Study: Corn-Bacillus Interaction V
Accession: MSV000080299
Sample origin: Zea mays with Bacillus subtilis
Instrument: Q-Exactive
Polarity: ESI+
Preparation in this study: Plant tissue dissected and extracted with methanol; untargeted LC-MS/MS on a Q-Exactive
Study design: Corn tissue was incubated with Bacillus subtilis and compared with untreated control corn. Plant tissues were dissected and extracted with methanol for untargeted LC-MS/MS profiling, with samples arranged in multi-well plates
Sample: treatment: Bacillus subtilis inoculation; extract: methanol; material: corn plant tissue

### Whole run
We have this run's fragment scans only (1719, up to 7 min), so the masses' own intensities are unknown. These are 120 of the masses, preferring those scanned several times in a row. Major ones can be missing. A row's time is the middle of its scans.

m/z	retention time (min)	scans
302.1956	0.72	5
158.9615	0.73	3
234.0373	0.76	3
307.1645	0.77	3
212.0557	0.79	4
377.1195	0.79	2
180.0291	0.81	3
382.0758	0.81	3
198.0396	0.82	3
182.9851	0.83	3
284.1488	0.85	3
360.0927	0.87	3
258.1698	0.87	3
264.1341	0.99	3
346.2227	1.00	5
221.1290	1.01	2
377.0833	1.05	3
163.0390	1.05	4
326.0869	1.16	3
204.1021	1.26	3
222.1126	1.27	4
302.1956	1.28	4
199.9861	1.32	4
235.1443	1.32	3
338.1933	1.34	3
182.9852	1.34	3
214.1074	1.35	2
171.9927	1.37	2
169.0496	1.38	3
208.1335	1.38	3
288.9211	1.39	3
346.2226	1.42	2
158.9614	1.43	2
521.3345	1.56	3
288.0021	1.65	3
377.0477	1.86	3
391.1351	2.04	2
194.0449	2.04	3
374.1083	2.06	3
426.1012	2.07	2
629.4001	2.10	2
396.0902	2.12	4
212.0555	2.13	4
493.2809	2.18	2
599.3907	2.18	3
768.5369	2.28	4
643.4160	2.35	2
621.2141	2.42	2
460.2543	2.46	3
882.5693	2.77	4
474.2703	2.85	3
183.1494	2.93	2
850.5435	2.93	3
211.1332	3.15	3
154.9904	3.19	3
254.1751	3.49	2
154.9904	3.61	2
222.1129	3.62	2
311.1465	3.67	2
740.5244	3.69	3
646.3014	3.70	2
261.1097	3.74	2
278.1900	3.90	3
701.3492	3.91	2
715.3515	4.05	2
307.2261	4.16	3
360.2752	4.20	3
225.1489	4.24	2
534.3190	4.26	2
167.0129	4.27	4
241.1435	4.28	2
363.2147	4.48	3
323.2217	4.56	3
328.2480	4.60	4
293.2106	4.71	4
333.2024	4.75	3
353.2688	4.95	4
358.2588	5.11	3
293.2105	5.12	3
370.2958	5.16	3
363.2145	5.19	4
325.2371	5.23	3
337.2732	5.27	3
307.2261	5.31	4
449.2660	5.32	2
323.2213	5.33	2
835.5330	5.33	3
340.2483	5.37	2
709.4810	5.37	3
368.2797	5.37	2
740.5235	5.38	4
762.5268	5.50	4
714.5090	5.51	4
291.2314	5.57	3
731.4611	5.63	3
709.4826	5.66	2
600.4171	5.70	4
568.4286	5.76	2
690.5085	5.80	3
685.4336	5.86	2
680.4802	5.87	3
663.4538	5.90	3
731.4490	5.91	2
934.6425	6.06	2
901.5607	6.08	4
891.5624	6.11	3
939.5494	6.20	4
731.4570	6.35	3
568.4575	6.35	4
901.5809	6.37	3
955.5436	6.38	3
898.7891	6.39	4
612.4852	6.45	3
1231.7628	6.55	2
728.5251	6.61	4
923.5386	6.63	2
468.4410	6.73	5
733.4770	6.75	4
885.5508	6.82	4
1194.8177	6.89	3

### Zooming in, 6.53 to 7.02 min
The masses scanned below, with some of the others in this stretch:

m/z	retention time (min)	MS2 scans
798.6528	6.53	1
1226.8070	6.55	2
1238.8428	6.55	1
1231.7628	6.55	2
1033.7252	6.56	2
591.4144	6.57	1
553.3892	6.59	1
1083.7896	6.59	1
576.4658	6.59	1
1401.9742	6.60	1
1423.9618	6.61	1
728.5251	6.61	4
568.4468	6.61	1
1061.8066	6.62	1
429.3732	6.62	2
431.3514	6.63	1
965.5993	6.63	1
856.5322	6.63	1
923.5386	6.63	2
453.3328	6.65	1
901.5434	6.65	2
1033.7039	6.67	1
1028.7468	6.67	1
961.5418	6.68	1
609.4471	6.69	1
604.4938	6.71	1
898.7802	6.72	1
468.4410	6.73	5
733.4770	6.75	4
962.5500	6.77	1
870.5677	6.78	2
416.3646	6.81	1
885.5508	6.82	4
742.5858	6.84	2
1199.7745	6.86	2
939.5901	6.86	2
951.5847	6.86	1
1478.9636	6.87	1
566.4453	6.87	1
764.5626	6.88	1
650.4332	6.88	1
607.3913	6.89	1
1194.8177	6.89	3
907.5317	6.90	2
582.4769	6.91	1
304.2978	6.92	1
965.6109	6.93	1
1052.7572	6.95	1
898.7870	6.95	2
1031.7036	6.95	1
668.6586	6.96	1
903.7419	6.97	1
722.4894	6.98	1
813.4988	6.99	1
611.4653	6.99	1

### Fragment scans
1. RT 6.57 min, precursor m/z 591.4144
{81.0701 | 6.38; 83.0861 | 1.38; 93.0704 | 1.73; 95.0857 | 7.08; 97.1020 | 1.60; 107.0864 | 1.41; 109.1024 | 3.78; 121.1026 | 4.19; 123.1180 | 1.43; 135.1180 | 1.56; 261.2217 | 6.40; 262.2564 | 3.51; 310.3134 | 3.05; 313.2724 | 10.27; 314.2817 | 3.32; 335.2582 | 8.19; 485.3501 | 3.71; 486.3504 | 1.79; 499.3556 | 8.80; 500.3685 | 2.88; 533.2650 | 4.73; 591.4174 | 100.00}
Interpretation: Composition C40H56NaO2+; not identified further. Another ion of the same compound would help confirm this.

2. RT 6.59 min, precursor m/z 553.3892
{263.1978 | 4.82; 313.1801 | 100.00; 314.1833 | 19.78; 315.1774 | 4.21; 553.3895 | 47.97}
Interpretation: Ion C30H58NaO5S+, likely [M+Na]+ of C30H58O5S; structure open. Estimated probability 0.71.
Structure candidates for C30H58O5S [M+Na]+, most likely first: Didodecyl 3,3'-sulphinylbispropionate, CCCCCCCCCCCCOC(=O)CC[S+]([O-])CCC(=O)OCCCCCCCCCCCC: 37%; none of these: 63%
Peak assignments: 263.1978: C15H28NaO2+; 313.1801: C15H30NaO3S+; 553.3895: C30H58NaO5S+ precursor

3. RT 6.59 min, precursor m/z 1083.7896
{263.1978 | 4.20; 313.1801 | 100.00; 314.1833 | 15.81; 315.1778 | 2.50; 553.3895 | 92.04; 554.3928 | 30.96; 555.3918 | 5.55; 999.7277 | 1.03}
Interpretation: Appears at about the same time as scan 2, and together they fit one molecule, C30H58O5S, as [M+Na]+ there and [2M+Na]+ here. The ion is then C60H116NaO10S2+.

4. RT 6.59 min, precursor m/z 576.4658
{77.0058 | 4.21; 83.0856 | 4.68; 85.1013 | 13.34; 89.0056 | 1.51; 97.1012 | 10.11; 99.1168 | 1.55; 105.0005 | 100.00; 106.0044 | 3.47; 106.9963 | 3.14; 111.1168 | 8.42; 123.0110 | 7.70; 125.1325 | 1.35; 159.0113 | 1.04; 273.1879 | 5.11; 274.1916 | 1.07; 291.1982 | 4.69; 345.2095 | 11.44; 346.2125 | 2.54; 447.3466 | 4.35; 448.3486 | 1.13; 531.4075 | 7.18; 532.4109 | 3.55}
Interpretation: Ion C32H66NO5S+, likely [M+NH4]+ of C32H62O5S; structure open. Estimated probability 0.81. Class: Carboxylic acids and derivatives.
Structure candidates for C32H62O5S [M+NH4]+, most likely first: CCCCCCCCCCCCCCOC(=O)CCS(=O)CCC(=O)OCCCCCCCCCCCC (in silico): 19%; none of these: 81%
Peak assignments: 77.0058: C2H5OS+; 83.0856: C6H11+; 85.1013: C6H13+; 97.1012: C7H13+; 105.0005: C3H5O2S+; 111.1168: C8H15+; 123.0110: C3H7O3S+; 273.1879: C15H29O2S+; 291.1982: C15H31O3S+; 531.4075: C30H59O5S+ (loss of C2H7N)

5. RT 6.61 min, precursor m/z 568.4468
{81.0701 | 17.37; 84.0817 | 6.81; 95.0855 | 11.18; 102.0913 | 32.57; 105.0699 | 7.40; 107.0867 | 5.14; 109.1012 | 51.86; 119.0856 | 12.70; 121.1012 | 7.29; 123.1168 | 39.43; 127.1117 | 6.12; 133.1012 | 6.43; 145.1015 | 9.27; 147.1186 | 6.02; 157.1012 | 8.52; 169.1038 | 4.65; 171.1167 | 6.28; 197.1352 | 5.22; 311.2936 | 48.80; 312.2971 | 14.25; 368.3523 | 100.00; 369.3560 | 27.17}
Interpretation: Fragments with one fitting formula: 171.1167 C13H15+, 157.1012 C12H13+, 145.1015 C11H13+, 133.1012 C10H13+, 127.1117 C8H15O+, 121.1012 C9H13+, 119.0856 C9H11+, 109.1012 C8H13+, 105.0699 C8H9+, 102.0913 C5H12NO+, 95.0855 C7H11+, 81.0701 C6H9+. Formula candidates: C35H58N3O3+ 0.15. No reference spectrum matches.

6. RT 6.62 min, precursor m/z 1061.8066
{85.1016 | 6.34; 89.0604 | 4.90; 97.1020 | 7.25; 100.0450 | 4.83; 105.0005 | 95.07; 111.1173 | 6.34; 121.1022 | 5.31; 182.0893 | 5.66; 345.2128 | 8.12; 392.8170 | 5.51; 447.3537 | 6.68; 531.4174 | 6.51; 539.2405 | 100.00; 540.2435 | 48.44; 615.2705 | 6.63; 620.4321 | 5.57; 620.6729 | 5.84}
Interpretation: Best ion formula, uncertain: C60H117O10S2+. This scan alone may not settle the call. Much of the strong signal is not assigned to this ion.

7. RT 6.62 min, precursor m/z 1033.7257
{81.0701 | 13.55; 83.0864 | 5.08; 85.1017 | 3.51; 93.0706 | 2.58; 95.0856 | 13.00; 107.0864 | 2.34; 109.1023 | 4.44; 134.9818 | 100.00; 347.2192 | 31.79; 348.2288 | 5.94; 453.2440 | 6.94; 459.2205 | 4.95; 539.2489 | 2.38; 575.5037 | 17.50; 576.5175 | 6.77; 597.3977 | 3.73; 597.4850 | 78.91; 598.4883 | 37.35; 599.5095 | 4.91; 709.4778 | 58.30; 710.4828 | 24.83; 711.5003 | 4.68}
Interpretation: Fragments with one fitting formula: 95.0856 C7H11+, 81.0701 C6H9+. No confident formula. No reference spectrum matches.

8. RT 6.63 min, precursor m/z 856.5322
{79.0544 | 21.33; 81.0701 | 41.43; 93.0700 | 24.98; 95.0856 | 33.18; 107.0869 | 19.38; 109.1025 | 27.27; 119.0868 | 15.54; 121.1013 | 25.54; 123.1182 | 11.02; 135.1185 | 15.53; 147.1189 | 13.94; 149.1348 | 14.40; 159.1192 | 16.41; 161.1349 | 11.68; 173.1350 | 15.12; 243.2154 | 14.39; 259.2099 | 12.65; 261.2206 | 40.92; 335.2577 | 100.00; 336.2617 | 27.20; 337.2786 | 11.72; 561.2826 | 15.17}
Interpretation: Fragments with one fitting formula: 121.1013 C9H13+, 95.0856 C7H11+, 93.0700 C7H9+, 81.0701 C6H9+, 79.0544 C6H7+. No confident formula. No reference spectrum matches.

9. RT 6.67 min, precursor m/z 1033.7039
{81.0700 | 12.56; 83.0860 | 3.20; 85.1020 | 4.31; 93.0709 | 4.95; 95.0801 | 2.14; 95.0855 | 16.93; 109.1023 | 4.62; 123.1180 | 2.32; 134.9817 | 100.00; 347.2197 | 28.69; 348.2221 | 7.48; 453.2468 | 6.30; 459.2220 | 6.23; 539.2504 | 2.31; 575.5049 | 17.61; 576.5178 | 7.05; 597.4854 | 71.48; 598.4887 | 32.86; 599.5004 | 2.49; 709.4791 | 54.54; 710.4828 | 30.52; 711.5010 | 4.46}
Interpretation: Fragments with one fitting formula: 95.0855 C7H11+, 81.0700 C6H9+. No confident formula. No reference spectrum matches.

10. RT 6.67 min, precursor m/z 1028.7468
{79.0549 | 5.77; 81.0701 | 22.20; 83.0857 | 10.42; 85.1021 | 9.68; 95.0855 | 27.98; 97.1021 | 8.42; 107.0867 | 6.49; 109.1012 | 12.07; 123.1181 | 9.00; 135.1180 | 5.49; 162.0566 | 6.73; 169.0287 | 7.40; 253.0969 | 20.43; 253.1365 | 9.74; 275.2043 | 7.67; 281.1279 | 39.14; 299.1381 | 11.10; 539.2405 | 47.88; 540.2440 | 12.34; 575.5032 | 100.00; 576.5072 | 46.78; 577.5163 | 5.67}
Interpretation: Fragments with one fitting formula: 109.1012 C8H13+, 95.0855 C7H11+, 83.0857 C6H11+, 81.0701 C6H9+, 79.0549 C6H7+. No confident formula. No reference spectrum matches.

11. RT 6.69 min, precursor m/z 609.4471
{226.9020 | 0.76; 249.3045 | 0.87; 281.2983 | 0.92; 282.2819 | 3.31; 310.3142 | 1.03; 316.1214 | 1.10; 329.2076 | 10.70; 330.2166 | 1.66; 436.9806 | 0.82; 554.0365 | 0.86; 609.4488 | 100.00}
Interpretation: Best ion formula, uncertain: C37H62NaO5+. Another ion of the same compound would help confirm this. Estimated probability 0.83.
Peak assignments: 329.2076: C19H30NaO3+; 330.2166: C19H31NaO3+•; 609.4488: C37H62NaO5+ precursor

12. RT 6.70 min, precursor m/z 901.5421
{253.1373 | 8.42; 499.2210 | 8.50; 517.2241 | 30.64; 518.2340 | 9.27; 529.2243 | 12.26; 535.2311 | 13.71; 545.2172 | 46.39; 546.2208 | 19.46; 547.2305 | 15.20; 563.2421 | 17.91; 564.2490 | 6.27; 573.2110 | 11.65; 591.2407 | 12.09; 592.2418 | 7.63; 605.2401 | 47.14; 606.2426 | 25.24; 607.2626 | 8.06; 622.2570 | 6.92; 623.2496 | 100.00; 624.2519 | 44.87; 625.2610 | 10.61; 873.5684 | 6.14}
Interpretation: Ion C55H73N4O7+, likely [M+H]+ of C55H72N4O7; structure open. Estimated probability 0.86. Class: Tetrapyrroles and derivatives.
Structure candidates for C55H72N4O7 [M+H]+, most likely first: C=Cc1c(C)c2cc3nc(c4c5[nH]c(cc6nc(cc1[nH]2)C(C=O)=C6CC)c(C)c5C(=O)C4(O)C(=O)OC)C(CCC(=O)OCC=C(C)CCCC(C)CCCC(C)CCCC(C)C)C3C: 25%; none of these: 75%
Peak assignments: 518.2340: C34H32NO4+; 535.2311: C29H33N3O7+•; 545.2172: C33H29N4O4+; 547.2305: C30H33N3O7+•; 563.2421: C36H35O6+; 564.2490: C34H34N3O5+; 573.2110: C34H29N4O5+; 591.2407: C37H35O7+; 592.2418: C35H34N3O6+; 605.2401: C35H33N4O6+; 622.2570: C36H36N3O7+; 623.2496: C35H35N4O7+

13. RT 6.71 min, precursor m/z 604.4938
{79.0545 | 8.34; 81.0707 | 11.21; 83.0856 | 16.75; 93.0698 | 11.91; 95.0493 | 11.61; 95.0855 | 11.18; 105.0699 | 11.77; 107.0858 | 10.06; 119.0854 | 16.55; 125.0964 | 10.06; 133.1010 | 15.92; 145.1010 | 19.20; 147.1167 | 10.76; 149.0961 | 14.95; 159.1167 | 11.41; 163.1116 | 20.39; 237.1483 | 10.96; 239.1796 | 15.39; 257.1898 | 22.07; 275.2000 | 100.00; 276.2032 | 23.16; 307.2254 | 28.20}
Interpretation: Best ion formula, uncertain: C37H66NO5+. This scan alone may not settle the call. Estimated probability 0.72.
Peak assignments: 79.0545: C6H7+; 81.0707: C6H9+; 83.0856: C6H11+; 93.0698: C7H9+; 95.0493: C6H7O+; 95.0855: C7H11+; 105.0699: C8H9+; 107.0858: C8H11+; 119.0854: C9H11+; 125.0964: C8H13O+; 133.1010: C10H13+; 145.1010: C11H13+; 147.1167: C11H15+; 149.0961: C10H13O+; 159.1167: C12H15+; 163.1116: C11H15O+; 237.1483: C14H21O3+; 239.1796: C18H23+; 257.1898: C18H25O+; 275.2000: C18H27O2+; 307.2254: C19H31O3+

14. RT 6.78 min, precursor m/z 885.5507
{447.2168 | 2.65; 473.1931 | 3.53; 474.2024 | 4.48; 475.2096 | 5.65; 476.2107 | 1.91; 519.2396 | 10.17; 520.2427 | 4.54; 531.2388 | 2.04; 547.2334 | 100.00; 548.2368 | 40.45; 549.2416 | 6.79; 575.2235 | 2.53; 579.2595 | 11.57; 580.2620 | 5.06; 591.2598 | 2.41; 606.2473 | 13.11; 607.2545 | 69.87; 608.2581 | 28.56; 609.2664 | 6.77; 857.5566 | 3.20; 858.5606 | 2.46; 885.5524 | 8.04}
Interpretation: Ion C55H73N4O6+, likely [M+H]+ of C55H72N4O6; structure open. Estimated probability 0.89. Class: Tetrapyrroles and derivatives.
Peak assignments: 474.2024: C27H28N3O5+; 519.2396: C32H31N4O3+; 547.2334: C33H31N4O4+; 579.2595: C34H35N4O5+; 606.2473: C35H34N4O6+•; 607.2545: C35H35N4O6+; 885.5524: C55H73N4O6+ precursor

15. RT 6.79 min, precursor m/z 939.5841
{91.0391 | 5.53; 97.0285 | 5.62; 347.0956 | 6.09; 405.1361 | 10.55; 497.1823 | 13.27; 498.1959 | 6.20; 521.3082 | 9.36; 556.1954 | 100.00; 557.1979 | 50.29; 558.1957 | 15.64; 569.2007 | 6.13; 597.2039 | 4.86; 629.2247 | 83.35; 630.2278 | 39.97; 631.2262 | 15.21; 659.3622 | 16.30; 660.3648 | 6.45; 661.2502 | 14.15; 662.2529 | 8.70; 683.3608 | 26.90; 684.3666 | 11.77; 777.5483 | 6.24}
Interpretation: Fragments with one fitting formula: 97.0285 C5H5O2+, 91.0391 C3H7O3+. No confident formula. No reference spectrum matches.

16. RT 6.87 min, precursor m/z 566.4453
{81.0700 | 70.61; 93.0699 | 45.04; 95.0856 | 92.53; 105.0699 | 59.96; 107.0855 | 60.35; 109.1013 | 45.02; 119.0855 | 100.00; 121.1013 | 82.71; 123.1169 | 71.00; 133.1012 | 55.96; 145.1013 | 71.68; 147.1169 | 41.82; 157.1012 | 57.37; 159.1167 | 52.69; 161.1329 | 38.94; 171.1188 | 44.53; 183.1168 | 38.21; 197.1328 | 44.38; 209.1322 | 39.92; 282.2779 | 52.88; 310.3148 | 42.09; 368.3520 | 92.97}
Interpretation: Fragments with one fitting formula: 161.1329 C12H17+, 159.1167 C12H15+, 157.1012 C12H13+, 147.1169 C11H15+, 145.1013 C11H13+, 133.1012 C10H13+, 121.1013 C9H13+, 119.0855 C9H11+, 109.1013 C8H13+, 107.0855 C8H11+, 105.0699 C8H9+, 95.0856 C7H11+, 93.0699 C7H9+, 81.0700 C6H9+. Formula candidates: C30H64NO6S+ 0.16. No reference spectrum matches.

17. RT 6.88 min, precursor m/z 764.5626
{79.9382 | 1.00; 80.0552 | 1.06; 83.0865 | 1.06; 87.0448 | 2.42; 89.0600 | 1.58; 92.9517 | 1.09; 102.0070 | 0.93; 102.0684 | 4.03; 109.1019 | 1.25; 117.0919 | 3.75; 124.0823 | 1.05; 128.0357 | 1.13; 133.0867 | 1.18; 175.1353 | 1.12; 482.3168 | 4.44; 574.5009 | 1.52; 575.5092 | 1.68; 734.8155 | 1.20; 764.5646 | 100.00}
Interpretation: Best ion formula, uncertain: C42H79NNaO9+. This scan alone may not settle the call. Estimated probability 0.76.
Peak assignments: 83.0865: C6H11+; 87.0448: C4H7O2+; 102.0070: C5H3NaO+•; 109.1019: C8H13+; 117.0919: C6H13O2+; 175.1353: C12H17N+•; 574.5009: C40H64NO+; 764.5646: C42H79NNaO9+ precursor

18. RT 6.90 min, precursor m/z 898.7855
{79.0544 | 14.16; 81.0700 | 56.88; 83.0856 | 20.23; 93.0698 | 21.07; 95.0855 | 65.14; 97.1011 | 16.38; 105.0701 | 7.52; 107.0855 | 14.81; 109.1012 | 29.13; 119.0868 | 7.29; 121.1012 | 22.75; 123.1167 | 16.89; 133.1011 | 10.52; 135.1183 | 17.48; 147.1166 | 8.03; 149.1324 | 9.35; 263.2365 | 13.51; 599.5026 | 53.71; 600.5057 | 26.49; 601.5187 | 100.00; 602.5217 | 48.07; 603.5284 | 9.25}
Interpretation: Lipid: TG 54:5 (C57H100O6, [M+NH4]+). Only the total of carbons and double bonds is known.
Peak assignments: 79.0544: C6H7+; 81.0700: C6H9+; 83.0856: C6H11+; 93.0698: C7H9+; 95.0855: C7H11+; 97.1011: C7H13+; 105.0701: C8H9+; 107.0855: C8H11+; 109.1012: C8H13+; 121.1012: C9H13+; 133.1011: C10H13+; 147.1166: C11H15+; 149.1324: C11H17+; 263.2365: C18H31O+; 599.5026: C39H67O4+; 601.5187: C39H69O4+

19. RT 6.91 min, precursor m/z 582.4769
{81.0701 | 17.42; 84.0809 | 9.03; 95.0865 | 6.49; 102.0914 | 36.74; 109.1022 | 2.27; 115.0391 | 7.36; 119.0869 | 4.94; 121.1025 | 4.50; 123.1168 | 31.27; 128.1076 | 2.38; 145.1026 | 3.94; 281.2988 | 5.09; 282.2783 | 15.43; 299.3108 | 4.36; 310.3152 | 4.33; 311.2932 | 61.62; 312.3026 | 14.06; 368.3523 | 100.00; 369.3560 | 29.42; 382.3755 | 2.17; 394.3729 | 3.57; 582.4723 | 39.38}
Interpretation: Fragments with one fitting formula: 115.0391 C5H7O3+, 102.0914 C5H12NO+, 84.0809 C5H10N+, 81.0701 C6H9+. No confident formula. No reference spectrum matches.

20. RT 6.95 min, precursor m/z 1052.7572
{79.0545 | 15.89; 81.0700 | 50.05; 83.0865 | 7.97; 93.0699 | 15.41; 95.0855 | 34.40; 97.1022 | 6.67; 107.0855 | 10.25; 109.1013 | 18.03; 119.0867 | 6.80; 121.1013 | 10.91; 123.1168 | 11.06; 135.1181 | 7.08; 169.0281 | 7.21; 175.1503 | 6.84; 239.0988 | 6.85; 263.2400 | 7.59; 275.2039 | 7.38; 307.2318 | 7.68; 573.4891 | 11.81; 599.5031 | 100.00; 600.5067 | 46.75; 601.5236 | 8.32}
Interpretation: Fragments with one fitting formula: 121.1013 C9H13+, 109.1013 C8H13+, 107.0855 C8H11+, 95.0855 C7H11+, 93.0699 C7H9+, 81.0700 C6H9+, 79.0545 C6H7+. No confident formula. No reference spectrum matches.

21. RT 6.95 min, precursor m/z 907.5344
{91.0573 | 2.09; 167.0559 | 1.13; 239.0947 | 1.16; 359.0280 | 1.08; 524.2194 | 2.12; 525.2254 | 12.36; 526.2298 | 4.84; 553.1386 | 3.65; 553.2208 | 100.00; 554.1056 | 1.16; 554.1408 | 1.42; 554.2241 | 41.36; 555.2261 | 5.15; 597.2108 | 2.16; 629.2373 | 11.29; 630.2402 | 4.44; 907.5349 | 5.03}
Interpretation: Appears at about the same time as scan 14, and the two masses fit one molecule, C55H72N4O6, as [M+H]+ there and [M+Na]+ here. The ion is then C55H72N4NaO6+.
Structure candidates for C55H72N4O6 [M+Na]+, most likely first: Pheophytin-b, C=Cc1c(C)c2cc3nc(c4c5[nH]c(cc6nc(cc1[nH]2)C(C=O)=C6CC)c(C)c5C(=O)C4C(=O)OC)C(CCC(=O)OCC=C(C)CCCC(C)CCCC(C)CCCC(C)C)C3C: 13%; none of these: 87%
Peak assignments: 553.2208: C33H30N4NaO3+; 907.5349: C55H72N4NaO6+ precursor

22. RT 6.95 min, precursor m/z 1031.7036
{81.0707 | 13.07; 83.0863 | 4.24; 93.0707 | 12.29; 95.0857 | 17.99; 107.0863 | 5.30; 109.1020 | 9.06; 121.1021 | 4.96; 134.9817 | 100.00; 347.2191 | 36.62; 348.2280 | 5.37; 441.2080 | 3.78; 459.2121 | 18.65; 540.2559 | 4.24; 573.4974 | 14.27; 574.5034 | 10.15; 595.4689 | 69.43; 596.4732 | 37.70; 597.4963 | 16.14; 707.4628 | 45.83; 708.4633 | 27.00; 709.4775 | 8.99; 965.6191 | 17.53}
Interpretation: Fragments with one fitting formula: 95.0857 C7H11+, 93.0707 C7H9+. No confident formula. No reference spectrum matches.

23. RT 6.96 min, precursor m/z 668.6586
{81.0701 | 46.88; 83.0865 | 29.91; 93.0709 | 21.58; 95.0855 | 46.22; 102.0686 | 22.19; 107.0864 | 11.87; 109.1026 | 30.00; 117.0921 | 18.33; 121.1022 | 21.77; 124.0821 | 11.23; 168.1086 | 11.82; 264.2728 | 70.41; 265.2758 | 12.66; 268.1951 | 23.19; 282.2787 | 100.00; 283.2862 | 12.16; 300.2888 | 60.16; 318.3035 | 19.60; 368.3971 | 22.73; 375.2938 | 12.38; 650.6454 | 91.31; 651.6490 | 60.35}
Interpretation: Ion C42H86NO4+, likely [M+H]+ of C42H85NO4; structure open. This scan alone may not settle the call. Estimated probability 0.92.
Peak assignments: 81.0701: C6H9+; 83.0865: C6H11+; 93.0709: C7H9+; 95.0855: C7H11+; 107.0864: C8H11+; 282.2787: C18H36NO+; 300.2888: C18H38NO2+; 650.6454: C42H84NO3+ (loss of H2O)

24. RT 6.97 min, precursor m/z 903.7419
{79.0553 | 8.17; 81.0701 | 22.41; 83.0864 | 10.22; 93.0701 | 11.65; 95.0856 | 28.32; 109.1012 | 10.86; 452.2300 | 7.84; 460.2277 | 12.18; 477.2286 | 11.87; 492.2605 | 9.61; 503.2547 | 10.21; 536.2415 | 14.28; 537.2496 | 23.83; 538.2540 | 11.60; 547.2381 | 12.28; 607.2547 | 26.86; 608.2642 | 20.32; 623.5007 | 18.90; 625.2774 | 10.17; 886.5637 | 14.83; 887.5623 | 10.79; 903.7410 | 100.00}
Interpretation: Appears at about the same time as scan 18, and the two masses fit one molecule, C57H100O6, as [M+NH4]+ there and [M+Na]+ here. So this ion is probably C57H100NaO6+.

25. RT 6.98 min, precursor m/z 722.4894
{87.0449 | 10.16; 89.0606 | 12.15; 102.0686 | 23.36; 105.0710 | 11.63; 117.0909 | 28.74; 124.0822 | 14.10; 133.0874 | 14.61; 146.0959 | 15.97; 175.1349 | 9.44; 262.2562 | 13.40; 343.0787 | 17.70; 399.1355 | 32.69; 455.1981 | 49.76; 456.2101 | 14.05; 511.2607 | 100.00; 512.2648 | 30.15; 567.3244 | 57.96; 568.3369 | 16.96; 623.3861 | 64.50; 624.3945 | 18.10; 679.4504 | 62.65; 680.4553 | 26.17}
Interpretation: Fragments with one fitting formula: 146.0959 C10H12N+, 117.0909 C6H13O2+. No confident formula. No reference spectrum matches.

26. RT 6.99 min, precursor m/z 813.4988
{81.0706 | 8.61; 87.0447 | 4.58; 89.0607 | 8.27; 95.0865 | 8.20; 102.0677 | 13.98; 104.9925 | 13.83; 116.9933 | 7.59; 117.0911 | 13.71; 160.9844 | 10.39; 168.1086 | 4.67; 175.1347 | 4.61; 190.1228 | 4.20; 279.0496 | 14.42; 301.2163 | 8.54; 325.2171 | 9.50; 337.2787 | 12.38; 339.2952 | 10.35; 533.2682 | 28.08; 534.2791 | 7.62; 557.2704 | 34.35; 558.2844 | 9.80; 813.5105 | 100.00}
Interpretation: Fragments with one fitting formula: 117.0911 C6H13O2+, 87.0447 C4H7O2+, 81.0706 C6H9+. No confident formula. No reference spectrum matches.

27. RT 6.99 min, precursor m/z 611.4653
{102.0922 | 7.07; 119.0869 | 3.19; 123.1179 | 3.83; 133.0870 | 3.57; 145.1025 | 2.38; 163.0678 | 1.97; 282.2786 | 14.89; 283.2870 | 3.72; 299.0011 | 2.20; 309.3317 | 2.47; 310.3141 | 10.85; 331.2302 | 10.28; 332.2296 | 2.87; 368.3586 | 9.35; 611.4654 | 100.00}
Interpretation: Best ion formula, uncertain: C37H64NaO5+. This scan alone may not settle the call.

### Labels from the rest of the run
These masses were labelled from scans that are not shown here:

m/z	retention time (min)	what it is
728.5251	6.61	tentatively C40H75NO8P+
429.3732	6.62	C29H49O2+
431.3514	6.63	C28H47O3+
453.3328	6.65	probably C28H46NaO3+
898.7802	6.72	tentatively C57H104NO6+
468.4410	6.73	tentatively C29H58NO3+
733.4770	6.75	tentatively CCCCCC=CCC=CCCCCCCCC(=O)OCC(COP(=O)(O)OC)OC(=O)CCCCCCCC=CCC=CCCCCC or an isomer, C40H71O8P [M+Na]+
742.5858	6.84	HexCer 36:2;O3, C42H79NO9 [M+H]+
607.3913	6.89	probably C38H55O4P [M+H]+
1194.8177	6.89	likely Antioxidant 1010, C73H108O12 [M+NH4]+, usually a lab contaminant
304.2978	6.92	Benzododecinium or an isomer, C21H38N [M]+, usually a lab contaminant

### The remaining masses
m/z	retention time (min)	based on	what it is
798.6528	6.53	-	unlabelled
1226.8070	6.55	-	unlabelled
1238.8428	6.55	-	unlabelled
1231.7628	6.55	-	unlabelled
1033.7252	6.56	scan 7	unlabelled
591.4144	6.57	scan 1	probably C40H56NaO2+
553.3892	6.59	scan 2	probably C30H58O5S [M+Na]+
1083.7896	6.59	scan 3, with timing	probably [2M+Na]+ of the molecule that gives 553.3892 (C30H58O5S)
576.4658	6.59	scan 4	probably C32H62O5S [M+NH4]+
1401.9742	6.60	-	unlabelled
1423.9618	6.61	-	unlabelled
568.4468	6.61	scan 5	unlabelled
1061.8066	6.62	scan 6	tentatively C60H117O10S2+ (the spectrum may be mixed)
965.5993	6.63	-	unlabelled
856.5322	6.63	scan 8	unlabelled
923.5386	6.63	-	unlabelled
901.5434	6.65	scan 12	probably C55H72N4O7 [M+H]+
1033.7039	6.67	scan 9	unlabelled
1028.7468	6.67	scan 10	unlabelled
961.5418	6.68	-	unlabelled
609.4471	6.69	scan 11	tentatively C37H62NaO5+
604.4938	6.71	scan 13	tentatively C37H66NO5+
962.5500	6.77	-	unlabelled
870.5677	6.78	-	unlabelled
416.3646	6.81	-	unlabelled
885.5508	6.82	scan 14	probably C55H72N4O6 [M+H]+
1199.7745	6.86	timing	probably [M+Na]+ of the molecule that gives 1194.8177 (likely Antioxidant 1010), usually a lab contaminant
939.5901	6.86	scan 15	unlabelled
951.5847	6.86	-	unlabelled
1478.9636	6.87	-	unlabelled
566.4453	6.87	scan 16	unlabelled
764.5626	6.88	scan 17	tentatively C42H79NNaO9+
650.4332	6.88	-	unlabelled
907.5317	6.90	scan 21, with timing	probably [M+Na]+ of the molecule that gives 885.5508 (C55H72N4O6)
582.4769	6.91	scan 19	unlabelled
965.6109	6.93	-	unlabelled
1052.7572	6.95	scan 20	unlabelled
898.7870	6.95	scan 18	TG 54:5, C57H100O6 [M+NH4]+
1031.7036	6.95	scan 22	unlabelled
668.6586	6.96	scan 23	probably C42H85NO4 [M+H]+
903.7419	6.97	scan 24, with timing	probably [M+Na]+ of the molecule that gives 898.7870 (TG 54:5)
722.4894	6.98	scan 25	unlabelled
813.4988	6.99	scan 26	unlabelled
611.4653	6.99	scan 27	tentatively C37H64NaO5+

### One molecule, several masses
- At 6.59 min, 2 masses probably come from one molecule, C30H58O5S: 553.3892 [M+Na]+ and 1083.7896 [2M+Na]+.
- At 6.82 min, 2 masses probably come from one molecule, C55H72N4O6: 885.5508 [M+H]+ and 907.5317 [M+Na]+.
- At 6.89 min, 2 masses probably come from one molecule, likely Antioxidant 1010 (C73H108O12), usually a lab contaminant: 1194.8177 [M+NH4]+ and 1199.7745 [M+Na]+.
- At 6.95 min, 2 masses probably come from one molecule, TG 54:5 (C57H100O6): 898.7870 [M+NH4]+ and 903.7419 [M+Na]+.